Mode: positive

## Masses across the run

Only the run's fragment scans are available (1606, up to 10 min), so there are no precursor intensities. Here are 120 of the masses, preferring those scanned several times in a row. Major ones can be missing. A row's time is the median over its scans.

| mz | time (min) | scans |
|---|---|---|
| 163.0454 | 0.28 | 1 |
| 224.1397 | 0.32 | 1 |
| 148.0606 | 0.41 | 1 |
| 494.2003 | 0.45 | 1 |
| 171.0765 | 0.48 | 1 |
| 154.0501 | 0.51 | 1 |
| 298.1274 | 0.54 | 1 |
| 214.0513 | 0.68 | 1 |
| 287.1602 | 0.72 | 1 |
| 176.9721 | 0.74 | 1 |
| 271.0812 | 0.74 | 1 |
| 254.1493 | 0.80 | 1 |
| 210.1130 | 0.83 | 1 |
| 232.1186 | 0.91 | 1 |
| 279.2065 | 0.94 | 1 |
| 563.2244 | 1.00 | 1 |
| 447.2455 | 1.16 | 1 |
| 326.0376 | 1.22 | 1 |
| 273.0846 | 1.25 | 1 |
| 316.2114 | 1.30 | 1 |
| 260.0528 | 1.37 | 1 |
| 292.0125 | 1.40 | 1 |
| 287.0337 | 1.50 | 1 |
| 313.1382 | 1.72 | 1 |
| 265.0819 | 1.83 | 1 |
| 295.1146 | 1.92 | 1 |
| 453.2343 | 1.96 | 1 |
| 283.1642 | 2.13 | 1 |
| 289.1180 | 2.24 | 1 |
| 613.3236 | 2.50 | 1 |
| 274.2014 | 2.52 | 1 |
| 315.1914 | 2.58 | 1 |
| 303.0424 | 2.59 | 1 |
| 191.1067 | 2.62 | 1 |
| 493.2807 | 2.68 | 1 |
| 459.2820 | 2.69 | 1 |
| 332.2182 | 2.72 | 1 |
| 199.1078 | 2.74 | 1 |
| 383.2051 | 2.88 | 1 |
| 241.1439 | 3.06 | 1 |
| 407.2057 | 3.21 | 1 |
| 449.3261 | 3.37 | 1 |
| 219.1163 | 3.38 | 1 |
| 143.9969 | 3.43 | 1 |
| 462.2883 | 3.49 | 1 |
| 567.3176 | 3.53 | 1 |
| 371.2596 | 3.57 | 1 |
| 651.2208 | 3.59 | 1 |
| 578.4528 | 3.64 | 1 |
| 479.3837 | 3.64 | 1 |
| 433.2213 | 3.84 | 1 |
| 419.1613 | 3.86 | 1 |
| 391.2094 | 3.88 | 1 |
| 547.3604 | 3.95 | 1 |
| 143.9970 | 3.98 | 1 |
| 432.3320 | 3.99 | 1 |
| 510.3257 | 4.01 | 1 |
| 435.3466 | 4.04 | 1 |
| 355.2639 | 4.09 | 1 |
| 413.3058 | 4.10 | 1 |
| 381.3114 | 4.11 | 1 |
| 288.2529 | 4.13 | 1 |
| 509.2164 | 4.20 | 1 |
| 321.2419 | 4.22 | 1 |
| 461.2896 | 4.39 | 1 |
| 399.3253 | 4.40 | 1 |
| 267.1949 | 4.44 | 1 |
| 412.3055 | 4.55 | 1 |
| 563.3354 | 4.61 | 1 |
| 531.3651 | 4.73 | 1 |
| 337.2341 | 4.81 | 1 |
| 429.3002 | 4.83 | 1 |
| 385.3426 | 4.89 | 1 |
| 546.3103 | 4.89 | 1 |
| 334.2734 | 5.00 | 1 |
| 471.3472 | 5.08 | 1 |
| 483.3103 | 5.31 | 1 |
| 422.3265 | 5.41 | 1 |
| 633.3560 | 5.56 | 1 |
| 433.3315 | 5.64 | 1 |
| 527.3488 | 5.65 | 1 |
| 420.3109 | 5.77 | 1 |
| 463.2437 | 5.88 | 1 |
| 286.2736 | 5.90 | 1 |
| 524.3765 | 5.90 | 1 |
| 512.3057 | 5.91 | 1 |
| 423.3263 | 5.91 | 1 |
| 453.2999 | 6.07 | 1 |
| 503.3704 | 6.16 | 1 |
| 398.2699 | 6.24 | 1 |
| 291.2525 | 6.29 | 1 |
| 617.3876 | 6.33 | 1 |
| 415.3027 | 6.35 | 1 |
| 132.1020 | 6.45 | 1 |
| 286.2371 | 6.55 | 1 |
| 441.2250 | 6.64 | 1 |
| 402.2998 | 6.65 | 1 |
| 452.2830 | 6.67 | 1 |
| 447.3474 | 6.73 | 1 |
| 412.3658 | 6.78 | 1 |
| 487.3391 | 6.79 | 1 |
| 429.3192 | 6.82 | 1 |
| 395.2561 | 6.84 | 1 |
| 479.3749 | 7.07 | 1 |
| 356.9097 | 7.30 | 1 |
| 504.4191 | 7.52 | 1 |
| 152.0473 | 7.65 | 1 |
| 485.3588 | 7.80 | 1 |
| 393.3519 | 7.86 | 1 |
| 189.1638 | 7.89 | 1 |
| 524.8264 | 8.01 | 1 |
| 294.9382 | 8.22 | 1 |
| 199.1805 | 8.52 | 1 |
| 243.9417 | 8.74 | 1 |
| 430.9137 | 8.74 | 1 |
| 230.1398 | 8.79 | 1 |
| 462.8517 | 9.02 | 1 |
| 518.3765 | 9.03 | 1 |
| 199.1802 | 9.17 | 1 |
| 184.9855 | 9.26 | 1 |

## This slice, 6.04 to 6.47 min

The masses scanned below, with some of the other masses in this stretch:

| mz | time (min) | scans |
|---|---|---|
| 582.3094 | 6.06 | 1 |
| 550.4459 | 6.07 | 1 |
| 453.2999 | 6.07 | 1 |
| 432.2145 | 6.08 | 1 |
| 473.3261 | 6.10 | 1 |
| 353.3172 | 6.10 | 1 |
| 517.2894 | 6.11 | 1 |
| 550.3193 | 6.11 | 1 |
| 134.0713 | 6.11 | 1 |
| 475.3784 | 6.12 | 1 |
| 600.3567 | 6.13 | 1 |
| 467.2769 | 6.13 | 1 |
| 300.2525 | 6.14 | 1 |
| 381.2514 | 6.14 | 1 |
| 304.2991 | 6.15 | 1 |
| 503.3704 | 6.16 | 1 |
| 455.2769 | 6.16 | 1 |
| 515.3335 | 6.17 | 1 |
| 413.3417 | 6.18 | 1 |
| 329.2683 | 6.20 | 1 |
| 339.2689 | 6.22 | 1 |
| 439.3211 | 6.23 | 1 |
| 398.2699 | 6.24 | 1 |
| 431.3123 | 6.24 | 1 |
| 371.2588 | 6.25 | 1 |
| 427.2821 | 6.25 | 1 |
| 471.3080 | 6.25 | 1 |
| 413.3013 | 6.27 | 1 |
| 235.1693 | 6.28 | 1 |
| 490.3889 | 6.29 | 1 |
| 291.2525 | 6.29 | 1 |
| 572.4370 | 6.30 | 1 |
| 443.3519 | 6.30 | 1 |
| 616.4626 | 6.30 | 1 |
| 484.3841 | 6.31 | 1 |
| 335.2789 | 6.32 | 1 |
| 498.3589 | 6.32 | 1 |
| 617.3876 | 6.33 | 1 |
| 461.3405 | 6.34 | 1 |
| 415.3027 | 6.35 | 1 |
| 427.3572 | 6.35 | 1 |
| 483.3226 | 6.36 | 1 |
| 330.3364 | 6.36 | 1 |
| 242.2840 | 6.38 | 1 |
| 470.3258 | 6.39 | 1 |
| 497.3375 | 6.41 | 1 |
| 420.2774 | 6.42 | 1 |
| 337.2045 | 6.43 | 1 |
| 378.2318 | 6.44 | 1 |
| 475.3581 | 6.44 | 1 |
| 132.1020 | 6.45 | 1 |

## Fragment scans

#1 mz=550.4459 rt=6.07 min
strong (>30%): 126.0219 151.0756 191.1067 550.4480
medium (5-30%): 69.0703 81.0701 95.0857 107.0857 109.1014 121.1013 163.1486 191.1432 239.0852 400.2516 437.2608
By mass alone: 163.1486 C12H19+, 121.1013 C9H13+, 109.1014 C8H13+, 107.0857 C8H11+, 95.0857 C7H11+, 81.0701 C6H9+, 69.0703 C5H9+.

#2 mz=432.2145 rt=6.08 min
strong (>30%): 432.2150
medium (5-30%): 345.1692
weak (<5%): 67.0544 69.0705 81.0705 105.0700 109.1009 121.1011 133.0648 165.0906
Ion C25H31NNaO4+, likely [M+Na]+ of C25H31NO4; structure open. Another ion of the same compound would help confirm this. Confidence 0.85.
Assigned peaks:
m/z 67.0544 C5H7+
m/z 69.0705 C5H9+
m/z 81.0705 C6H9+
m/z 105.0700 C8H9+
m/z 109.1009 C8H13+
m/z 121.1011 C9H13+
m/z 133.0648 C9H9O+
m/z 165.0906 C10H13O2+
m/z 345.1692 C21H24NNaO2+•
m/z 432.2150 C25H31NNaO4+ (precursor)

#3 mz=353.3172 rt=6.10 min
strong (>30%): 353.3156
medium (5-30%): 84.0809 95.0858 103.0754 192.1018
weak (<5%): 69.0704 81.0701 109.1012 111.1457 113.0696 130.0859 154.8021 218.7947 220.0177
Formula candidates: C21H41N2O2+, score 0.55. If right, neutral C21H40N2O2, [M+H]+. If C21H41N2O2+: assigned ions: 130.0859 C6H12NO2+, 109.1012 C8H13+, 103.0754 C5H11O2+, 95.0858 C7H11+, 84.0809 C5H10N+, 81.0701 C6H9+, 69.0704 C5H9+.

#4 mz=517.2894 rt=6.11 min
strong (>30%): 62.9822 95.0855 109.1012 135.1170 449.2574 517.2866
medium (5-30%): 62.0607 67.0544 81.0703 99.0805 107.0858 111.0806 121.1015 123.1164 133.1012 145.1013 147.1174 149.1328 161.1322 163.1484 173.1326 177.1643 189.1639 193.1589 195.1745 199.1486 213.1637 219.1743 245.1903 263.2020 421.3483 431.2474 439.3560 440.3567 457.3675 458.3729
By mass alone: 173.1326 C13H17+, 163.1484 C12H19+, 161.1322 C12H17+, 149.1328 C11H17+, 147.1174 C11H15+, 145.1013 C11H13+, 135.1170 C10H15+, 133.1012 C10H13+, 123.1164 C9H15+, 121.1015 C9H13+, 111.0806 C7H11O+, 109.1012 C8H13+, 107.0858 C8H11+, 95.0855 C7H11+, 81.0703 C6H9+, 67.0544 C5H7+, 62.0607 C2H8NO+.

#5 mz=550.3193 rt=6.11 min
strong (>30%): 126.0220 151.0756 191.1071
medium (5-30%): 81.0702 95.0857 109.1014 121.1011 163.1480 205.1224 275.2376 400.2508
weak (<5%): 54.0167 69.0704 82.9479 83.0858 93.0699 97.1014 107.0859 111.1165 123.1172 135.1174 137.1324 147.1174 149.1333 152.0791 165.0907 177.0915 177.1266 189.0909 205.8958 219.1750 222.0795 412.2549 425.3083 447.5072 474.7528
Ion C30H48NO6S+, likely [M+H]+ of C30H47NO6S; structure open. Confidence 0.83. Class: Prenol lipids.
Assigned peaks:
m/z 81.0702 C6H9+
m/z 83.0858 C6H11+
m/z 95.0857 C7H11+
m/z 109.1014 C8H13+
m/z 121.1011 C9H13+
m/z 126.0220 C2H8NO3S+
m/z 149.1333 C11H17+
m/z 151.0756 C9H11O2+
m/z 163.1480 C12H19+
m/z 177.0915 C11H13O2+
m/z 191.1071 C12H15O2+
m/z 205.1224 C13H17O2+
m/z 275.2376 C19H31O+

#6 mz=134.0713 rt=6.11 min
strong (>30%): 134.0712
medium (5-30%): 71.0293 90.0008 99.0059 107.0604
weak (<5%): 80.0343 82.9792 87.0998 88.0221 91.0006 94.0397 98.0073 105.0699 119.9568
The ion is C7H8N3+. This scan alone may not settle the call.

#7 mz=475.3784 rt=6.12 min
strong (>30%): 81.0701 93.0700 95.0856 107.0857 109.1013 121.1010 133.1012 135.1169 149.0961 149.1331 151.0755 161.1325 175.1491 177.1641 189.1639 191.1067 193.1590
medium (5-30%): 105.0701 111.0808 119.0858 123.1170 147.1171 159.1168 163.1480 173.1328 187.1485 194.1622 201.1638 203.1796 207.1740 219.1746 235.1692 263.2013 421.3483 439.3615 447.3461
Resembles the [M+H-H2O]+ spectrum of Protopanaxadiol (CC(C)=CCCC(C)(O)C1CCC2(C)C1C(O)CC1C3(C)CCC(O)C(C)(C)C3CCC12C, m/z 443.3884); the precursor differs by +O2. That gives C30H51O4+. Treat the relationship as a lead only.
Assigned peaks:
m/z 81.0701 C6H9+
m/z 93.0700 C7H9+
m/z 95.0856 C7H11+
m/z 105.0701 C8H9+
m/z 107.0857 C8H11+
m/z 109.1013 C8H13+
m/z 111.0808 C7H11O+
m/z 119.0858 C9H11+
m/z 121.1010 C9H13+
m/z 123.1170 C9H15+
m/z 133.1012 C10H13+
m/z 135.1169 C10H15+
m/z 147.1171 C11H15+
m/z 149.1331 C11H17+
m/z 151.0755 C9H11O2+
m/z 159.1168 C12H15+
m/z 161.1325 C12H17+
m/z 163.1480 C12H19+
m/z 173.1328 C13H17+
m/z 175.1491 C13H19+
m/z 177.1641 C13H21+
m/z 187.1485 C14H19+
m/z 189.1639 C14H21+
m/z 191.1067 C12H15O2+
m/z 201.1638 C15H21+
m/z 203.1796 C15H23+
m/z 207.1740 C14H23O+
m/z 235.1692 C15H23O2+

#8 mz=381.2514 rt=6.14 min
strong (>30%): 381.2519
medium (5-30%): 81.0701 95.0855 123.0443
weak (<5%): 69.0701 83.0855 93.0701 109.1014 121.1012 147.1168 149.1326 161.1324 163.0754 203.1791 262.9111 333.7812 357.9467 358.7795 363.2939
By mass alone: 161.1324 C12H17+, 149.1326 C11H17+, 147.1168 C11H15+, 123.0443 C7H7O2+, 121.1012 C9H13+, 109.1014 C8H13+, 95.0855 C7H11+, 93.0701 C7H9+, 83.0855 C6H11+, 81.0701 C6H9+, 69.0701 C5H9+. Formula candidates: C24H33N2O2+, score 0.19.

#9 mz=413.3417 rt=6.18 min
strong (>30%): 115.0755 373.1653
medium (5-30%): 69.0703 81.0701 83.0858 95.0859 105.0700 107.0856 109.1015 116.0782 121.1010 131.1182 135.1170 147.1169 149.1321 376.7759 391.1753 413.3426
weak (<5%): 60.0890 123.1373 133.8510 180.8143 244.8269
Ion C28H45O2+, likely [M+H]+ of C28H44O2; structure open. Confidence 0.76. Class: Steroids and steroid derivatives.
Candidates for C28H44O2 [M+H]+, with the chance of each:
1alpha-hydroxyvitamin D2, C=C1C(=CC=C2CCCC3(C)C2CCC3C(C)C=CC(C)C(C)C)CC(O)CC1O, p=36%
25-hydroxyvitamin D2, C=C1CCC(O)CC1=CC=C1CCCC2(C)C1CCC2C(C)C=CC(C)C(C)(C)O, p=19%
not listed, p=45%
Assigned peaks:
m/z 69.0703 C5H9+
m/z 81.0701 C6H9+
m/z 83.0858 C6H11+
m/z 95.0859 C7H11+
m/z 105.0700 C8H9+
m/z 107.0856 C8H11+
m/z 109.1015 C8H13+
m/z 115.0755 C6H11O2+
m/z 121.1010 C9H13+
m/z 135.1170 C10H15+
m/z 147.1169 C11H15+
m/z 149.1321 C11H17+
m/z 413.3426 C28H45O2+ (precursor)

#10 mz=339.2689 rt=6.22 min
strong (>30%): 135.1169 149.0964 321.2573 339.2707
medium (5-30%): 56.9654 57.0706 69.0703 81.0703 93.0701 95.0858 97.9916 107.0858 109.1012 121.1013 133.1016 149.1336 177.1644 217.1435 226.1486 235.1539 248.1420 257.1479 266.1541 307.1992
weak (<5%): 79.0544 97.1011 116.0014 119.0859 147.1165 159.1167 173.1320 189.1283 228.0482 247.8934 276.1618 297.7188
Level 4: C24H35O+.
Assigned peaks:
m/z 57.0706 C4H9+
m/z 69.0703 C5H9+
m/z 81.0703 C6H9+
m/z 93.0701 C7H9+
m/z 95.0858 C7H11+
m/z 97.1011 C7H13+
m/z 107.0858 C8H11+
m/z 109.1012 C8H13+
m/z 121.1013 C9H13+
m/z 133.1016 C10H13+
m/z 135.1169 C10H15+
m/z 149.0964 C10H13O+
m/z 149.1336 C11H17+
m/z 159.1167 C12H15+
m/z 173.1320 C13H17+
m/z 177.1644 C13H21+
m/z 189.1283 C13H17O+
m/z 321.2573 C24H33+ (loss of H2O)
m/z 339.2707 C24H35O+ (precursor)

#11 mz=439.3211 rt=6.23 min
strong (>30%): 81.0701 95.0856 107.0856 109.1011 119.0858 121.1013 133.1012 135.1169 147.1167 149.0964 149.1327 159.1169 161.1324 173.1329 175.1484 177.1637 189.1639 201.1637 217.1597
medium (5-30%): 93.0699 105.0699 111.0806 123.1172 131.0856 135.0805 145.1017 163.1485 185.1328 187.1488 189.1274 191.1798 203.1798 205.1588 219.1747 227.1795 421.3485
The ion is C29H43O3+. Confidence 1.00.
Assigned peaks:
m/z 81.0701 C6H9+
m/z 93.0699 C7H9+
m/z 95.0856 C7H11+
m/z 105.0699 C8H9+
m/z 107.0856 C8H11+
m/z 109.1011 C8H13+
m/z 111.0806 C7H11O+
m/z 119.0858 C9H11+
m/z 121.1013 C9H13+
m/z 123.1172 C9H15+
m/z 131.0856 C10H11+
m/z 133.1012 C10H13+
m/z 135.0805 C9H11O+
m/z 135.1169 C10H15+
m/z 145.1017 C11H13+
m/z 147.1167 C11H15+
m/z 149.0964 C10H13O+
m/z 149.1327 C11H17+
m/z 159.1169 C12H15+
m/z 161.1324 C12H17+
m/z 163.1485 C12H19+
m/z 173.1329 C13H17+
m/z 175.1484 C13H19+
m/z 177.1637 C13H21+
m/z 185.1328 C14H17+
m/z 187.1488 C14H19+
m/z 189.1274 C13H17O+
m/z 189.1639 C14H21+
m/z 191.1798 C14H23+
m/z 201.1637 C15H21+
m/z 203.1798 C15H23+
m/z 205.1588 C14H21O+
m/z 217.1597 C15H21O+
m/z 219.1747 C15H23O+
m/z 227.1795 C17H23+

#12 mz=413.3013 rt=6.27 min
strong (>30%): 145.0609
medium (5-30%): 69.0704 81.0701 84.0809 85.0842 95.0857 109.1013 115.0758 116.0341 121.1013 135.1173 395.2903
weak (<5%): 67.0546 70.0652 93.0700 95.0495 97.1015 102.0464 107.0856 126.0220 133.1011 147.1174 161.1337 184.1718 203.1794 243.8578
The ion is C22H41N2O5+. Another ion of the same compound would help confirm this. Confidence 0.96.
Assigned peaks:
m/z 69.0704 C5H9+
m/z 81.0701 C6H9+
m/z 84.0809 C5H10N+
m/z 93.0700 C7H9+
m/z 95.0857 C7H11+
m/z 97.1015 C7H13+
m/z 107.0856 C8H11+
m/z 109.1013 C8H13+
m/z 115.0758 C6H11O2+
m/z 116.0341 C4H6NO3+
m/z 121.1013 C9H13+
m/z 133.1011 C10H13+
m/z 135.1173 C10H15+
m/z 145.0609 C5H9N2O3+
m/z 147.1174 C11H15+
m/z 203.1794 C15H23+
m/z 395.2903 C22H39N2O4+ (loss of H2O)

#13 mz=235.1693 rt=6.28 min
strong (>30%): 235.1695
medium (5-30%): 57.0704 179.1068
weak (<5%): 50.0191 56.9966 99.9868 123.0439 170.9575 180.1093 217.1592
The ion is C15H23O2+. Confidence 1.00.
Assigned peaks:
m/z 57.0704 C4H9+
m/z 123.0439 C7H7O2+
m/z 179.1068 C11H15O2+ (loss of C4H8)
m/z 217.1592 C15H21O+ (loss of H2O)
m/z 235.1695 C15H23O2+ (precursor)

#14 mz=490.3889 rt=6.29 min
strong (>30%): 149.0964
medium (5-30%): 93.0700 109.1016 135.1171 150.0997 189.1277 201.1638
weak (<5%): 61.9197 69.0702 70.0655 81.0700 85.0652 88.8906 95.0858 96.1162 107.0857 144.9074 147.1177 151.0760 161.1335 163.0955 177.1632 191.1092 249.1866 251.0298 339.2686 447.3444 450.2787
The ion is C30H52NO4+. Confidence 0.99.
Assigned peaks:
m/z 93.0700 C7H9+
m/z 95.0858 C7H11+
m/z 107.0857 C8H11+
m/z 109.1016 C8H13+
m/z 135.1171 C10H15+
m/z 149.0964 C10H13O+
m/z 189.1277 C13H17O+
m/z 201.1638 C15H21+

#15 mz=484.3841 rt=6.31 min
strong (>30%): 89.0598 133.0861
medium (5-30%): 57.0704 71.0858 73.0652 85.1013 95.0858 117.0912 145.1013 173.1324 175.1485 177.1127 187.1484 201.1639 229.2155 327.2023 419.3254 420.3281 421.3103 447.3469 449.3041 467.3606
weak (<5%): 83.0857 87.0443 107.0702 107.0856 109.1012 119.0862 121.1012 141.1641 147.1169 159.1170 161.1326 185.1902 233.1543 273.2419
The ion is C24H54NO8+. Confidence 1.00. Class: Organooxygen compounds.
Assigned peaks:
m/z 57.0704 C4H9+
m/z 71.0858 C5H11+
m/z 73.0652 C4H9O+
m/z 83.0857 C6H11+
m/z 85.1013 C6H13+
m/z 87.0443 C4H7O2+
m/z 89.0598 C4H9O2+
m/z 95.0858 C7H11+
m/z 107.0856 C8H11+
m/z 117.0912 C6H13O2+
m/z 133.0861 C6H13O3+
m/z 145.1013 C11H13+
m/z 159.1170 C12H15+
m/z 173.1324 C13H17+
m/z 175.1485 C13H19+
m/z 177.1127 C8H17O4+
m/z 187.1484 C14H19+
m/z 201.1639 C15H21+
m/z 229.2155 C14H29O2+
m/z 233.1543 C15H21O2+
m/z 327.2023 C14H31O8+
m/z 467.3606 C24H51O8+ (loss of NH3)

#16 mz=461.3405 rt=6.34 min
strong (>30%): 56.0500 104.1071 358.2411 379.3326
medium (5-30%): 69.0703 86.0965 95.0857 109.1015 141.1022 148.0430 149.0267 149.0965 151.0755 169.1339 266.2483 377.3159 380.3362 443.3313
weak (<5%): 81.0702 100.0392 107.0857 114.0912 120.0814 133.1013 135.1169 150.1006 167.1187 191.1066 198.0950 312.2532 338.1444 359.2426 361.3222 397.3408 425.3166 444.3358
Losses from the precursor: H2O to 443.3313. By mass alone: 149.0965 C10H13O+, 109.1015 C8H13+, 104.1071 C5H14NO+, 95.0857 C7H11+, 86.0965 C5H12N+, 69.0703 C5H9+, 56.0500 C3H6N+. Formula candidates: C24H49N2O4S+, score 0.43.

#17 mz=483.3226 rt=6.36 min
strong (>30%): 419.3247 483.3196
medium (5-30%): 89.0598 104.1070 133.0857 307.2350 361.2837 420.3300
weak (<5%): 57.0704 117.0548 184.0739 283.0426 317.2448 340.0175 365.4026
By mass alone: 104.1070 C5H14NO+, 89.0598 C4H9O2+.

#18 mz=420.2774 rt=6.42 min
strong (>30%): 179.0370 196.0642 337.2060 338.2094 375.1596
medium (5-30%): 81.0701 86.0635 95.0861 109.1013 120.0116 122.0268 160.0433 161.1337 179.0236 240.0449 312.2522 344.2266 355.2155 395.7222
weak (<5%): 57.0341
Ion C21H42NO5S+, likely [M+H]+ of C21H41NO5S; structure open. Confidence 0.93. Class: Carboxylic acids and derivatives.
Candidates for C21H41NO5S [M+H]+, with the chance of each:
CCCCCCCCCCCCCCC(=O)NC(CSCC(O)CO)C(=O)O (in silico), p=22%
not listed, p=78%
Assigned peaks:
m/z 57.0341 C3H5O+
m/z 81.0701 C6H9+
m/z 95.0861 C7H11+
m/z 109.1013 C8H13+
m/z 120.0116 C3H6NO2S+
m/z 122.0268 C3H8NO2S+
m/z 160.0433 C6H10NO2S+
m/z 179.0370 C6H11O4S+
m/z 196.0642 C6H14NO4S+
m/z 312.2522 C18H34NO3+
m/z 337.2060 C16H33O5S+ (loss of C5H9N)
m/z 344.2266 C18H34NO3S+ (loss of C3H8O2)

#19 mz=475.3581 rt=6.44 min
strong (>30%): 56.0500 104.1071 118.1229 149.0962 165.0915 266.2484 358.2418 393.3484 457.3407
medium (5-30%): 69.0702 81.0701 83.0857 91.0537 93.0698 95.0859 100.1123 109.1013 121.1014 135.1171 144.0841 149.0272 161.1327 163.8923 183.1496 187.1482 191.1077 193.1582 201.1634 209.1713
By mass alone: 161.1327 C12H17+, 135.1171 C10H15+, 121.1014 C9H13+, 118.1229 C6H16NO+, 109.1013 C8H13+, 104.1071 C5H14NO+, 100.1123 C6H14N+, 95.0859 C7H11+, 93.0698 C7H9+, 91.0537 C7H7+, 83.0857 C6H11+, 81.0701 C6H9+, 69.0702 C5H9+, 56.0500 C3H6N+.

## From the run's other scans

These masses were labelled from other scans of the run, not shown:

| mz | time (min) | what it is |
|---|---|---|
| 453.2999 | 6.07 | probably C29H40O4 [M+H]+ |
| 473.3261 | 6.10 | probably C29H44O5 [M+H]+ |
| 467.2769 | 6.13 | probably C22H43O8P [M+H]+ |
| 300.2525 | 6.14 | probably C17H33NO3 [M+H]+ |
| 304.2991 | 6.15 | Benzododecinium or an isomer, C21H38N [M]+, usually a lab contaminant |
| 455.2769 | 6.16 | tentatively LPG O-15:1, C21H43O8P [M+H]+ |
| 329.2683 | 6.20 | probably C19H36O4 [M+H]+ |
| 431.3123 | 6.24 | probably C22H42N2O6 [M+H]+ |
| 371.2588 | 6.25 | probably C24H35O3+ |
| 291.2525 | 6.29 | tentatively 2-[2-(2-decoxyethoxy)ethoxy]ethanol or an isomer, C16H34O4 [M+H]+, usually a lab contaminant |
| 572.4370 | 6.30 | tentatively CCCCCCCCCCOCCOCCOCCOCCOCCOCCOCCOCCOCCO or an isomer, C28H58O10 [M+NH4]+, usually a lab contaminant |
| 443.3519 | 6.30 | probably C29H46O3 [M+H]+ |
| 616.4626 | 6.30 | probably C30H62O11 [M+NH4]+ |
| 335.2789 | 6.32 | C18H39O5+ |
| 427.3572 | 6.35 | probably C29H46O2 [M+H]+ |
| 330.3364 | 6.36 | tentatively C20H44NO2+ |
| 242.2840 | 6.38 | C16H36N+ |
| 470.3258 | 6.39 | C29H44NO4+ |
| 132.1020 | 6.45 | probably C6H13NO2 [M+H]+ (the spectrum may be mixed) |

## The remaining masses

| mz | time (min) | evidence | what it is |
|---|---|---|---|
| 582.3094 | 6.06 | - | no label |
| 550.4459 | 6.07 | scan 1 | no label |
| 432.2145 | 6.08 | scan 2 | probably C25H31NO4 [M+Na]+ |
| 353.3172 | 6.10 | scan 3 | no label |
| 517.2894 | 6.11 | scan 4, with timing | probably [M+2Na-H]+ of the molecule that gives 473.3261 (C29H44O5) |
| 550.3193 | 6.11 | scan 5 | probably C30H47NO6S [M+H]+ |
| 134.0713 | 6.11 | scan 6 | probably C7H8N3+ |
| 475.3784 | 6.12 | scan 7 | C30H51O4+ |
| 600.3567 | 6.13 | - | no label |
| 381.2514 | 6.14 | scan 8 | no label |
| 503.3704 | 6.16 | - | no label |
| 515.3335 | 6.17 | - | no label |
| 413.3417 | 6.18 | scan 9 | probably C28H44O2 [M+H]+ |
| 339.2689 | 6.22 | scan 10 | C24H35O+ |
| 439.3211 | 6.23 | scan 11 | C29H43O3+ |
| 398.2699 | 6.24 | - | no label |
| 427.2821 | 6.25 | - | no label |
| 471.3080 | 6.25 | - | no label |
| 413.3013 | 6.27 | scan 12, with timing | probably [M+H-H2O]+ of the molecule that gives 431.3123 (C22H42N2O6) |
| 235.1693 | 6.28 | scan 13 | C15H23O2+ |
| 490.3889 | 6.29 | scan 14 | C30H52NO4+ |
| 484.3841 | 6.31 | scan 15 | C24H54NO8+ |
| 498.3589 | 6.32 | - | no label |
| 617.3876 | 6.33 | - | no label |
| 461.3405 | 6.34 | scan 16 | no label |
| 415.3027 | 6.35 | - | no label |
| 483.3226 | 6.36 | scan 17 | no label |
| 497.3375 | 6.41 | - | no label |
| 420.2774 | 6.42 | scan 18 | probably C21H41NO5S [M+H]+ |
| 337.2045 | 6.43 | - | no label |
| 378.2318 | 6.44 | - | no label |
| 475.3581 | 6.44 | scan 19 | no label |

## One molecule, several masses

- At 6.10 min, 2 masses probably come from one molecule, C29H44O5: 473.3261 [M+H]+ and 517.2894 [M+2Na-H]+.
- At 6.24 min, 2 masses probably come from one molecule, C22H42N2O6: 431.3123 [M+H]+ and 413.3013 [M+H-H2O]+.